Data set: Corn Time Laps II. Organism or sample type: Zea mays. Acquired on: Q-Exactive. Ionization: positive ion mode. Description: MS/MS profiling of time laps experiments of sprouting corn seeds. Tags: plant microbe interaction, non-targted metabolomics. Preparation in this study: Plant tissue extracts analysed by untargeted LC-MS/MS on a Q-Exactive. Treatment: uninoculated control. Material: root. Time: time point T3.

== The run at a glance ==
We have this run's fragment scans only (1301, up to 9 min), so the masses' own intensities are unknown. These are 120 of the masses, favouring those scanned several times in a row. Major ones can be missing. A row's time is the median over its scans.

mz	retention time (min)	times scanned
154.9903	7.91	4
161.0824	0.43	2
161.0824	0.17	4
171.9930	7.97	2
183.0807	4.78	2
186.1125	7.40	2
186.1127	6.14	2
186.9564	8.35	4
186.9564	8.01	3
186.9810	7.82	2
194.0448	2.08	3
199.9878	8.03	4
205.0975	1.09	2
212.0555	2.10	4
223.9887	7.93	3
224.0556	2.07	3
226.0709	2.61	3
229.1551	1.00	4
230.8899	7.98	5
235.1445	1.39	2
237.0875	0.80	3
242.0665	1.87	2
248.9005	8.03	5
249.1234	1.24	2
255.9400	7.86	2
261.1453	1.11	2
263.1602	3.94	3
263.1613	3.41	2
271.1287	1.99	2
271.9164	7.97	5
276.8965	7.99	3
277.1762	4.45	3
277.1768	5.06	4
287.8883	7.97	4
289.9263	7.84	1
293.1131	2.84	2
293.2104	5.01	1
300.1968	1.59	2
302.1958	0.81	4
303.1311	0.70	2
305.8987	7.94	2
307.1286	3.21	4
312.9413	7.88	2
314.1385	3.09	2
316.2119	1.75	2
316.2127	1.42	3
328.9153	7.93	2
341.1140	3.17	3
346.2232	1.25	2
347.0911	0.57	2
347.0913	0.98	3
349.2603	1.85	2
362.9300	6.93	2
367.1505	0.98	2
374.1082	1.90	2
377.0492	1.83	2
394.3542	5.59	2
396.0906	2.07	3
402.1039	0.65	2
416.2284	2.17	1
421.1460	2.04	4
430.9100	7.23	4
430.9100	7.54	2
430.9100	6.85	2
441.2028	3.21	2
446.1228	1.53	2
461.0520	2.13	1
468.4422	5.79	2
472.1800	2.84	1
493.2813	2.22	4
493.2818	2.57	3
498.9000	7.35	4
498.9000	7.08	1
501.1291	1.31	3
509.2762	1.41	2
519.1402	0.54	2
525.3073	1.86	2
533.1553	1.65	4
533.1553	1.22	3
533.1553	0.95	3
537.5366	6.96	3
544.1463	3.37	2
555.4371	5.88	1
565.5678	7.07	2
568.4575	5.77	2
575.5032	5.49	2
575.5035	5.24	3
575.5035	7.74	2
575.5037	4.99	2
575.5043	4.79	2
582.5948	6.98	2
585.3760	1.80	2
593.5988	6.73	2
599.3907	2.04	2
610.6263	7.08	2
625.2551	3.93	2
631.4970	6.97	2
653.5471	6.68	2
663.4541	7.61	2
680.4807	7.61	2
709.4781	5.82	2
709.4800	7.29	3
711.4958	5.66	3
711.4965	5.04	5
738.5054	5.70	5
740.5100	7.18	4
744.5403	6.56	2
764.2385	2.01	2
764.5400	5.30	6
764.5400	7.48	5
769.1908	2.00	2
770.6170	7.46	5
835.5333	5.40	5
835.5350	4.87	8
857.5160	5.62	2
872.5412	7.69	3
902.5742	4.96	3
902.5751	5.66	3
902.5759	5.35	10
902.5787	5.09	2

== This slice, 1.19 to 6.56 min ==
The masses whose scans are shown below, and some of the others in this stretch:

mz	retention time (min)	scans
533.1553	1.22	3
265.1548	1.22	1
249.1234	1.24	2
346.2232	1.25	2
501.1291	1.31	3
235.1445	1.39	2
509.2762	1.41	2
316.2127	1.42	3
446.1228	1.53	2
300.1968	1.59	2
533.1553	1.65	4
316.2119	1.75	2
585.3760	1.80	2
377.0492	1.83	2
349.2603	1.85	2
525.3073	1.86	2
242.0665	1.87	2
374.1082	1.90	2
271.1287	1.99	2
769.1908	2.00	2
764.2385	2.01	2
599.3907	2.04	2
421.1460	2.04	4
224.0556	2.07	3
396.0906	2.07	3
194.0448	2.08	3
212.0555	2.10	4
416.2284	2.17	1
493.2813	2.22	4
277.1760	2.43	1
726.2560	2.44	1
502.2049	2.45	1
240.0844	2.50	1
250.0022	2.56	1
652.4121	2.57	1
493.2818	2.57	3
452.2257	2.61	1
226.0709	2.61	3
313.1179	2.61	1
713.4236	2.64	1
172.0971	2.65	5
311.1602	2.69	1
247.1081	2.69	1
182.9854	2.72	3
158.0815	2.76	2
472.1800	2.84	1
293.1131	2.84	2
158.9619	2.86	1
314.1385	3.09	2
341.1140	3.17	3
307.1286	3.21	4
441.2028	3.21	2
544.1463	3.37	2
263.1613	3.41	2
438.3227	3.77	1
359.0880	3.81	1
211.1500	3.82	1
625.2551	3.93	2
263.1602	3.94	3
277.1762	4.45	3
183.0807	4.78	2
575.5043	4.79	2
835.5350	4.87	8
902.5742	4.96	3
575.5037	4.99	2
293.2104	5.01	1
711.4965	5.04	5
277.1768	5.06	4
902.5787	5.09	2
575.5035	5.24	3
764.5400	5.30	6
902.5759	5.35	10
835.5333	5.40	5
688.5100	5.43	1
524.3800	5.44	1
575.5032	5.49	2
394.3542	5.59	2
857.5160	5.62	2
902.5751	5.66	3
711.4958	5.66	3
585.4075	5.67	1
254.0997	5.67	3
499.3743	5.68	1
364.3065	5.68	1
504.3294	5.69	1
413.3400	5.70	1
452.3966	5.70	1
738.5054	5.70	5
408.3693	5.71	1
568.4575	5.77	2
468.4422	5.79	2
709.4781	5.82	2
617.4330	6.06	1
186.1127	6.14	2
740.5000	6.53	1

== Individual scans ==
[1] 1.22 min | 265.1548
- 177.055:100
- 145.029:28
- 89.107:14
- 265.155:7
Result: [M+H]+ of C14H20N2O3; probably Feruloylputrescine, COc1cc(C=CC(=O)NCCCCN)ccc1O or a near isomer. (p = 0.84). Class: Cinnamic acids and derivatives.
Peak assignments:
265.155 C14H21N2O3+ precursor
177.055 C10H9O3+ (loss of C4H12N2)
145.029 C9H5O2+
89.107 C4H13N2+ (loss of C10H8O3)
Possible structures for C14H20N2O3 [M+H]+ (probability):
Feruloylputrescine, COc1cc(C=CC(=O)NCCCCN)ccc1O 0.32
4,4-diamino-1-(4-hydroxy-3-methoxyphenyl)hept-1-en-3-one, CCCC(N)(N)C(=O)C=Cc1ccc(O)c(OC)c1 0.04
not listed 0.64

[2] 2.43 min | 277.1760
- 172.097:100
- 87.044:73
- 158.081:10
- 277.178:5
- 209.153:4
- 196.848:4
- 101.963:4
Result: Ion formula probably C12H25N2O5+. (p = 0.90).
Peak assignments:
277.178 C12H25N2O5+ precursor
172.097 C8H14NO3+ (loss of C4H11NO2)
158.081 C7H12NO3+ (loss of C5H13NO2)
87.044 C4H7O2+ (loss of C8H18N2O3)

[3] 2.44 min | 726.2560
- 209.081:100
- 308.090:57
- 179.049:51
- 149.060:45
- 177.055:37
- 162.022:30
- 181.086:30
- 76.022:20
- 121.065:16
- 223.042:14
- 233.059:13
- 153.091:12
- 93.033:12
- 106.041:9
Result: Ion formula probably C32H44N3O14S+. (p = 0.84). Class: Carboxylic acids and derivatives.
Peak assignments:
308.090 C10H18N3O6S+
223.042 C11H11O3S+
209.081 C11H13O4+
181.086 C10H13O3+
177.055 C10H9O3+
162.022 C5H8NO3S+
153.091 C9H13O2+
149.060 C9H9O2+
121.065 C8H9O+
93.033 C6H5O+
76.022 C2H6NS+
Possible structures for C32H43N3O14S [M+H]+ (probability):
COc1cc(C(SCC(NC(=O)CCC(N)C(=O)O)C(=O)NCC(=O)O)C(CO)Oc2c(OC)cc(C=CCO)cc2OC)cc(OC)c1O (in silico) 0.12
not listed 0.88

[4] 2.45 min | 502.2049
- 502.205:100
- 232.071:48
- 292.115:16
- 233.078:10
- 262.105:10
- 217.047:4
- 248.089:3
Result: C24H33NNaO9+; most likely C24H33NO9 as [M+Na]+. No structure assigned. (p = 0.79).
Peak assignments:
502.205 C24H33NNaO9+ precursor
292.115 C13H19NNaO5+
262.105 C12H17NNaO4+
248.089 C11H15NNaO4+
233.078 C11H14NaO4+
232.071 C11H13NaO4+•
217.047 C10H10NaO4+
Possible structures for C24H33NO9 [M+Na]+ (probability):
COc1cc(C(NCCO)C(CO)Oc2c(OC)cc(C=CCO)cc2OC)cc(OC)c1O (in silico) 0.20
not listed 0.80

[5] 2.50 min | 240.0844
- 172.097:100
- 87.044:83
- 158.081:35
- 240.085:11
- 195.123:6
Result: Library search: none. Formula candidates: C9H15NNaO5+, score 0.16. Small ions: 172.097 C8H14NO3+, 87.044 C4H7O2+.

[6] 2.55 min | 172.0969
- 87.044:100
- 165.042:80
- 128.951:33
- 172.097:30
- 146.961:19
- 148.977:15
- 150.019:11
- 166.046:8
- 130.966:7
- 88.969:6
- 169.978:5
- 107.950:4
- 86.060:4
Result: Ion formula probably C8H14NO3+. May be an in-source fragment. Some main peaks are unassigned, so the spectrum may be mixed.

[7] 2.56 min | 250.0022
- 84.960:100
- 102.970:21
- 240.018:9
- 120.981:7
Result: Reads as inorganic or metal-containing ion. (p = 0.80)

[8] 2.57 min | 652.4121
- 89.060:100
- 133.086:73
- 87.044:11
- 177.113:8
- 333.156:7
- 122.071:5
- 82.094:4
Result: [M+NH4]+ of C28H58O15, probably HO-PEG14-OH, OCCOCCOCCOCCOCCOCCOCCOCCOCCOCCOCCOCCOCCOCCO. (p = 0.85). Class: Organooxygen compounds.
Peak assignments:
333.156 C15H25O8+
177.113 C8H17O4+ (*CCOCCOCCOCCO)
133.086 C6H13O3+ (*CCOCCOCCO)
89.060 C4H9O2+ (*CCOCCO)
87.044 C4H7O2+
Possible structures for C28H58O15 [M+NH4]+ (probability):
HO-PEG14-OH, OCCOCCOCCOCCOCCOCCOCCOCCOCCOCCOCCOCCOCCOCCO 0.85
not listed 0.15

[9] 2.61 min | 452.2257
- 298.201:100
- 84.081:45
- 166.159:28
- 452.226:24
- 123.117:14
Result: [M+Na]+ of C21H35NO8; best candidate, uncertain: COC(=O)CCC(=O)OCCN1C(C)(C)CC(OC(=O)CCC(=O)OC)CC1(C)C. (p = 0.52).
Peak assignments:
452.226 C21H35NNaO8+ precursor
298.201 C16H28NO4+ (loss of C5H7NaO4)
166.159 C11H20N+
123.117 C9H15+
84.081 C5H10N+
Possible structures for C21H35NO8 [M+Na]+ (probability):
COC(=O)CCC(=O)OCCN1C(C)(C)CC(OC(=O)CCC(=O)OC)CC1(C)C 0.52
not listed 0.48

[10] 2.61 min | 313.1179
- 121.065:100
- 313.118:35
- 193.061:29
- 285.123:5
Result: C17H17N2O4+; most likely C17H16N2O4 as [M+H]+. No structure assigned. This scan alone may not settle the call. (p = 0.83).
Peak assignments:
313.118 C17H17N2O4+ precursor
285.123 C16H17N2O3+ (loss of CO)
193.061 C9H9N2O3+ (loss of C8H8O)
121.065 C8H9O+ (loss of C9H8N2O3)
Possible structures for C17H16N2O4 [M+H]+ (probability):
COc1cccc(CNC(=O)Cn2c(=O)oc3ccccc32)c1 0.23
not listed 0.77

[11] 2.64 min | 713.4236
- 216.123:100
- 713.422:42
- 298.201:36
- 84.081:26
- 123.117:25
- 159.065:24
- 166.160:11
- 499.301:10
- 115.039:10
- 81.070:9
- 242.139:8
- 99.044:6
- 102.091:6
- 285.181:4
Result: Ion formula probably C36H61N2O12+. (p = 0.67).
Peak assignments:
713.422 C36H61N2O12+ precursor
499.301 C25H43N2O8+
298.201 C16H28NO4+
285.181 C14H25N2O4+
242.139 C12H20NO4+
216.123 C10H18NO4+
166.160 C11H20N+
159.065 C7H11O4+
123.117 C9H15+
115.039 C5H7O3+
102.091 C5H12NO+
99.044 C5H7O2+
84.081 C5H10N+
81.070 C6H9+

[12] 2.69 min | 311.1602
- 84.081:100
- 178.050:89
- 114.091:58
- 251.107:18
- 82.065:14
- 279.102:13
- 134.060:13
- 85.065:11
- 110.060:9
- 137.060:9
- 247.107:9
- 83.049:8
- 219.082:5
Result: Ion formula probably C15H23N2O5+. This ion alone may not settle the call. (p = 0.52).
Peak assignments:
247.107 C13H15N2O3+
178.050 C9H8NO3+ (loss of C6H15NO2)
137.060 C8H9O2+ (loss of C7H14N2O3)
134.060 C8H8NO+ (loss of C7H15NO4)
114.091 C6H12NO+ (loss of C9H11NO4)
110.060 C6H8NO+
85.065 C5H9O+
84.081 C5H10N+
83.049 C5H7O+
82.065 C5H8N+

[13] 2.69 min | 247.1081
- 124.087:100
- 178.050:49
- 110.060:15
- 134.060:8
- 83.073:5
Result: Ion formula probably C13H15N2O3+.

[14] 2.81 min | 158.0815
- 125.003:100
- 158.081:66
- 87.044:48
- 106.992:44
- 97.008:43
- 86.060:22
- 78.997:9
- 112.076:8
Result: Ion formula probably C7H12NO3+. Some main peaks are unassigned, so the spectrum may be mixed.

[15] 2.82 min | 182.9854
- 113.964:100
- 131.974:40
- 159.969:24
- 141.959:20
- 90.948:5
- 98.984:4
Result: Reads as inorganic or metal-containing ion. (p = 0.80)

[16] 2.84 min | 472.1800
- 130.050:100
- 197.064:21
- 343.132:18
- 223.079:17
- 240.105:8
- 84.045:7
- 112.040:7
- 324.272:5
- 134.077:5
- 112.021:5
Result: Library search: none. Formula candidates: C25H30NO6S+, score 0.27. Small ions: 130.050 C5H8NO3+, 112.040 C5H6NO2+, 84.045 C4H6NO+.

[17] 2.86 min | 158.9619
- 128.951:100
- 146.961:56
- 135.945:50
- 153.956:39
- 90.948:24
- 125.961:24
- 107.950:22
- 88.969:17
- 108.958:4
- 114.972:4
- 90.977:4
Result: Reads as salt cluster ion. (p = 0.80)

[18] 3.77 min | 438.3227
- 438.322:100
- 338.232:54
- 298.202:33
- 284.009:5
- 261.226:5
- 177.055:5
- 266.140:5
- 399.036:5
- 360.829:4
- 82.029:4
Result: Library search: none. Formula candidates: C25H44NO5+, score 0.66. Assuming C25H44NO5+: assigned ions: 338.232 C19H32NO4+, 298.202 C16H28NO4+, 266.140 C14H20NO4+, 177.055 C10H9O3+, 82.029 C4H4NO+.

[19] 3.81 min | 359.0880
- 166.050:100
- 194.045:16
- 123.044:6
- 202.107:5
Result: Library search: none. Formula candidates: C12H20N2NaO7S+, score 0.59. The first would be C12H20N2O7S as [M+Na]+. Assuming C12H20N2NaO7S+: peaks explained: 202.107 C9H16NO4+, 194.045 C9H8NO4+, 166.050 C8H8NO3+, 123.044 C7H7O2+.

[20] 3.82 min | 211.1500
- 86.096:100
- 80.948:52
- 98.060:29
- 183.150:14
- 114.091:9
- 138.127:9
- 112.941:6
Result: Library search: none. No confident formula.

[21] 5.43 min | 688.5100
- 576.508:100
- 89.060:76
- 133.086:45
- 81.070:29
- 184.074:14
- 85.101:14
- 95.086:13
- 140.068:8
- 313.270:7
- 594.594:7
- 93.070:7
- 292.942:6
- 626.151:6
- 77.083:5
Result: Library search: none. No confident formula. Small ions: 133.086 C6H13O3+, 95.086 C7H11+, 93.070 C7H9+, 89.060 C4H9O2+, 85.101 C6H13+, 81.070 C6H9+.

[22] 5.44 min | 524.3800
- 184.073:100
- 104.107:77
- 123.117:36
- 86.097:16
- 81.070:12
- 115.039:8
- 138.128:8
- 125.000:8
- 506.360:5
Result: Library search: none. No confident formula. Small ions: 138.128 C9H16N+, 123.117 C9H15+, 115.039 C5H7O3+, 104.107 C5H14NO+, 86.097 C5H12N+, 81.070 C6H9+.

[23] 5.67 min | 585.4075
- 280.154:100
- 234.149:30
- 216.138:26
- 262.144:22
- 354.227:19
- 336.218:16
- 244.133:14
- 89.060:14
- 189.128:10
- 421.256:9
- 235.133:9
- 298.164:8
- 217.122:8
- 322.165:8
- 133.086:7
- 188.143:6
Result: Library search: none. No confident formula. Small ions: 133.086 C6H13O3+, 89.060 C4H9O2+.

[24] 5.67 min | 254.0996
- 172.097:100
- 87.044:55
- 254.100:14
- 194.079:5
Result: [M+Na]+ of C10H17NO5; best candidate, uncertain: 2-[acetyl(2-acetyloxyethyl)amino]ethyl acetate, CC(=O)OCCN(CCOC(C)=O)C(C)=O. (p = 0.65). Class: Carboxylic acids and derivatives.
Peak assignments:
254.100 C10H17NNaO5+ precursor
194.079 C8H13NNaO3+ (loss of C2H4O2)
172.097 C8H14NO3+ (loss of C2H3NaO2)
87.044 C4H7O2+ (loss of C6H10NNaO3)
Possible structures for C10H17NO5 [M+Na]+ (probability):
2-[acetyl(2-acetyloxyethyl)amino]ethyl acetate, CC(=O)OCCN(CCOC(C)=O)C(C)=O 0.65
not listed 0.35

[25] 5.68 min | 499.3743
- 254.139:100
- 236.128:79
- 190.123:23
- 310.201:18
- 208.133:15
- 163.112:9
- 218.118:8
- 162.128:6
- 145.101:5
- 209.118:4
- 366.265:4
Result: Ion formula probably C27H51N2O6+. (p = 0.61).
Peak assignments:
366.265 C21H36NO4+ (loss of C6H15NO2)
310.201 C17H28NO4+ (loss of C10H23NO2)
254.139 C13H20NO4+
236.128 C13H18NO3+
218.118 C13H16NO2+
209.118 C12H17O3+
208.133 C12H18NO2+
190.123 C12H16NO+
163.112 C11H15O+
162.128 C11H16N+
145.101 C11H13+

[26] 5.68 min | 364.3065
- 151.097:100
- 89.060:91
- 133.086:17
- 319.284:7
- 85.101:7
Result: Tentatively 2-[2-(2-dodecoxyethoxy)ethoxy]ethyl formate, CCCCCCCCCCCCOCCOCCOCCOC=O or a related isomer (C19H38O5, [M+NH4]+). (p = 0.60).
Peak assignments:
319.284 C18H39O4+ (loss of CH3NO)
151.097 C6H15O4+
85.101 C6H13+

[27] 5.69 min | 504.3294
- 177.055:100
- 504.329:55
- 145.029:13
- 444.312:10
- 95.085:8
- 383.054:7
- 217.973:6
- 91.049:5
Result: C27H47NNaO6+; most likely C27H47NO6 as [M+Na]+. No structure assigned. This scan alone may not settle the call. (p = 0.72).
Peak assignments:
504.329 C27H47NNaO6+ precursor
444.312 C27H42NO4+
177.055 C10H9O3+
145.029 C9H5O2+
95.085 C7H11+

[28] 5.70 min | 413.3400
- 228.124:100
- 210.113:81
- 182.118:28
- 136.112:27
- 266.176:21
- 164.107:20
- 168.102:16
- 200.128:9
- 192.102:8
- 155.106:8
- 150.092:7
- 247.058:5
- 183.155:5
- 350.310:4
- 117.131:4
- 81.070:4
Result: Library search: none. No confident formula. Small ions: 164.107 C10H14NO+, 150.092 C9H12NO+, 136.112 C9H14N+.

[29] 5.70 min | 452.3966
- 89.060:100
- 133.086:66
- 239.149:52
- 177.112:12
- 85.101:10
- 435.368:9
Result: [M+NH4]+ of C24H50O6; probably CCCCCCCCCCCCCCOCCOCCOCCOCCOCCO or a near isomer. (p = 0.75). Class: Organooxygen compounds.
Peak assignments:
435.368 C24H51O6+ (loss of NH3)
239.149 C10H23O6+
85.101 C6H13+

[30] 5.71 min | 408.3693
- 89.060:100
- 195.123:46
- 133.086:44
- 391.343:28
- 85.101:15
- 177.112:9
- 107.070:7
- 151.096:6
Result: Tentatively 2-[2-[2-(2-tetradecoxyethoxy)ethoxy]ethoxy]ethanol, CCCCCCCCCCCCCCOCCOCCOCCOCCO or a related isomer (C22H46O5, [M+NH4]+). (p = 0.69). Class: Organooxygen compounds.
Peak assignments:
391.343 C22H47O5+ (loss of NH3)
195.123 C8H19O5+
151.096 C6H15O4+
107.070 C4H11O3+
85.101 C6H13+

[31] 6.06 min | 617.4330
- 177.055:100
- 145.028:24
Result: Ion formula probably C39H57N2O4+. (p = 0.77). Class: Prenol lipids.
Peak assignments:
177.055 C10H9O3+
145.028 C9H5O2+

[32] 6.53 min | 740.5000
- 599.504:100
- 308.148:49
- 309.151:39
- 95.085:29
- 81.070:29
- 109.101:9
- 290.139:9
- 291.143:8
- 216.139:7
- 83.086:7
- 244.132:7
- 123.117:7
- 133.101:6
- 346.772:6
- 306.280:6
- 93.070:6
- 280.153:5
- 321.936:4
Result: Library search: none. Formula candidates: C37H76NO9P2+, score 0.20. Small ions: 133.101 C10H13+, 123.117 C9H15+, 109.101 C8H13+, 95.085 C7H11+, 93.070 C7H9+, 83.086 C6H11+, 81.070 C6H9+.

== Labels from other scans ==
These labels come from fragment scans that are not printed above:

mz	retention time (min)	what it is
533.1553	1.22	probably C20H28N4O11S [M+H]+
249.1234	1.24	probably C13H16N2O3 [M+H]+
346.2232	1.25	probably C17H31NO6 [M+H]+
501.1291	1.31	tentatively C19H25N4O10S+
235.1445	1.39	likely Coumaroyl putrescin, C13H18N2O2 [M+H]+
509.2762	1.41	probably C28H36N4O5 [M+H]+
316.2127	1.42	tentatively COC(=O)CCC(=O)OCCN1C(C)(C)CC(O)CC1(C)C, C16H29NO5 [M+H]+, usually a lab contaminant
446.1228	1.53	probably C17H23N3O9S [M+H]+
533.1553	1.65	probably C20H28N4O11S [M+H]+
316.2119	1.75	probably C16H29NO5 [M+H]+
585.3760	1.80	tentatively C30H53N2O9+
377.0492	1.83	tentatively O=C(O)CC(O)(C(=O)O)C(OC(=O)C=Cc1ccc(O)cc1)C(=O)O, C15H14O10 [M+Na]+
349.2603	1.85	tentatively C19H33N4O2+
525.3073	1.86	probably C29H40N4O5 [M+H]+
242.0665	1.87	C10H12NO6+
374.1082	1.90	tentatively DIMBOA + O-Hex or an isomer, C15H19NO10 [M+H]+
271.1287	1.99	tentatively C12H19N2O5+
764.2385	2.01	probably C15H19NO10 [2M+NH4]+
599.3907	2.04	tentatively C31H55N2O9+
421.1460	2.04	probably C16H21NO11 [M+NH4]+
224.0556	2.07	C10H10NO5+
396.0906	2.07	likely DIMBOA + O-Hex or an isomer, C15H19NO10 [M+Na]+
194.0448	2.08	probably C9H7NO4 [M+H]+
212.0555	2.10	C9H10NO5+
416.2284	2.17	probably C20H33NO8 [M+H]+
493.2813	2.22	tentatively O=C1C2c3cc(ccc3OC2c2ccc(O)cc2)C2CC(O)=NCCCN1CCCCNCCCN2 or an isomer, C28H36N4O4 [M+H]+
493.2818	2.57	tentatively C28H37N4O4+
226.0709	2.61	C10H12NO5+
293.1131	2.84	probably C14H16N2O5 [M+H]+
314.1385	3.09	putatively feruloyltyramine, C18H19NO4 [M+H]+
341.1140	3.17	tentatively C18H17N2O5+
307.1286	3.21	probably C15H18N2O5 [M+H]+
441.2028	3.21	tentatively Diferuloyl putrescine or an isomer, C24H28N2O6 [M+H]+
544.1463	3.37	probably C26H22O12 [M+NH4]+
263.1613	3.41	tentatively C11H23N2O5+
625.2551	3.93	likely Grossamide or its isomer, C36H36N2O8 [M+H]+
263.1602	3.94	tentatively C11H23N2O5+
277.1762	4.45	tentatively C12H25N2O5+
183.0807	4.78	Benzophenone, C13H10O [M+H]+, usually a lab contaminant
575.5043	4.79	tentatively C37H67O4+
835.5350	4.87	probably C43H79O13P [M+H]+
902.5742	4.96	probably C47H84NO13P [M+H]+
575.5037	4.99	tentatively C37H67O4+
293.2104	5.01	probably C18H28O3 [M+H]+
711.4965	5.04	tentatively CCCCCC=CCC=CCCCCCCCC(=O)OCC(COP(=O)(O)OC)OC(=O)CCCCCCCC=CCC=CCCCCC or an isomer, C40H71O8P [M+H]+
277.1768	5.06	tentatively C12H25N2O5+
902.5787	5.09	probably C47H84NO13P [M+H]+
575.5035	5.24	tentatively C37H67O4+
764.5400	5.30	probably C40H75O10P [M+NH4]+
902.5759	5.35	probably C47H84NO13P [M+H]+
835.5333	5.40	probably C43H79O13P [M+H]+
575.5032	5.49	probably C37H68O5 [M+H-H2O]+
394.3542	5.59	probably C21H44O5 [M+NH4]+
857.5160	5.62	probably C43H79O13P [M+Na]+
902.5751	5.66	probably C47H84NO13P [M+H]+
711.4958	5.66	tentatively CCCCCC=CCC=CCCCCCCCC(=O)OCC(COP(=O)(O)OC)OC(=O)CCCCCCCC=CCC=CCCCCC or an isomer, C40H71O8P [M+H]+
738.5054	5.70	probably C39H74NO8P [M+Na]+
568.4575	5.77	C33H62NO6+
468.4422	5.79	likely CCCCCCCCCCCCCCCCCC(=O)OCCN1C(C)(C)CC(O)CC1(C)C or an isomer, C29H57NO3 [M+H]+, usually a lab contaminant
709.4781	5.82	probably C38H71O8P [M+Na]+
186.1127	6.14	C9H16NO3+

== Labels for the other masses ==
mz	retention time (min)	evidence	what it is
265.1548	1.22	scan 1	likely Feruloylputrescine or an isomer, C14H20N2O3 [M+H]+
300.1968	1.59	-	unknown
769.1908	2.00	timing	probably [2M+Na]+ of the molecule that gives 396.0906 (likely DIMBOA + O-Hex or an isomer)
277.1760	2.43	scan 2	tentatively C12H25N2O5+
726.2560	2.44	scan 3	tentatively C32H44N3O14S+
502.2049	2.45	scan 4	probably C24H33NO9 [M+Na]+
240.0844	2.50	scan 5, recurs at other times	unknown (perhaps background, or a peak's tail)
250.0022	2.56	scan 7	probably an inorganic or metal-containing ion
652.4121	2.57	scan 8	likely HO-PEG14-OH, C28H58O15 [M+NH4]+, usually a lab contaminant
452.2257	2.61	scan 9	tentatively COC(=O)CCC(=O)OCCN1C(C)(C)CC(OC(=O)CCC(=O)OC)CC1(C)C, C21H35NO8 [M+Na]+, usually a lab contaminant
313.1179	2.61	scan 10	probably C17H16N2O4 [M+H]+
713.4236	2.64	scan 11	tentatively C36H61N2O12+
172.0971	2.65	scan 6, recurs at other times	tentatively C8H14NO3+ (the spectrum may be mixed) (perhaps background, or a peak's tail)
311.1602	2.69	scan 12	tentatively C15H23N2O5+
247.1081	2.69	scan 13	tentatively C13H15N2O3+
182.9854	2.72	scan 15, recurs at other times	probably an inorganic or metal-containing ion (perhaps background, or a peak's tail)
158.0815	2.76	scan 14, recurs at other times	tentatively C7H12NO3+ (the spectrum may be mixed) (perhaps background, or a peak's tail)
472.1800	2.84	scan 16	unknown
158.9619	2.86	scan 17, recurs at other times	probably a salt cluster ion (perhaps background, or a peak's tail)
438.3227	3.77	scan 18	unknown
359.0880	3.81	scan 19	unknown
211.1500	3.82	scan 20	unknown
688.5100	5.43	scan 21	unknown
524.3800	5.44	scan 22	unknown
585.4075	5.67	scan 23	unknown
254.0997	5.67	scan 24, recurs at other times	tentatively 2-[acetyl(2-acetyloxyethyl)amino]ethyl acetate, C10H17NO5 [M+Na]+, usually a lab contaminant (perhaps background, or a peak's tail)
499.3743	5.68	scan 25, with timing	probably [M+NH4]+ of the molecule that gives 504.3294 (C27H47NO6)
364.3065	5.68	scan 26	tentatively 2-[2-(2-dodecoxyethoxy)ethoxy]ethyl formate or an isomer, C19H38O5 [M+NH4]+, usually a lab contaminant
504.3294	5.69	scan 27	probably C27H47NO6 [M+Na]+
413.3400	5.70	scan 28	unknown
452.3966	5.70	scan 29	likely CCCCCCCCCCCCCCOCCOCCOCCOCCOCCO or an isomer, C24H50O6 [M+NH4]+, usually a lab contaminant
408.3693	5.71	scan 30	tentatively 2-[2-[2-(2-tetradecoxyethoxy)ethoxy]ethoxy]ethanol or an isomer, C22H46O5 [M+NH4]+, usually a lab contaminant
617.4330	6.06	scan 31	tentatively C39H57N2O4+
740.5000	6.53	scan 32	unknown

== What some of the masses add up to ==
- At 2.07 min, 2 masses probably come from one molecule, likely DIMBOA + O-Hex or an isomer (C15H19NO10): 396.0906 [M+Na]+ and 769.1908 [2M+Na]+.
- At 5.69 min, 2 masses probably come from one molecule, C27H47NO6: 504.3294 [M+Na]+ and 499.3743 [M+NH4]+.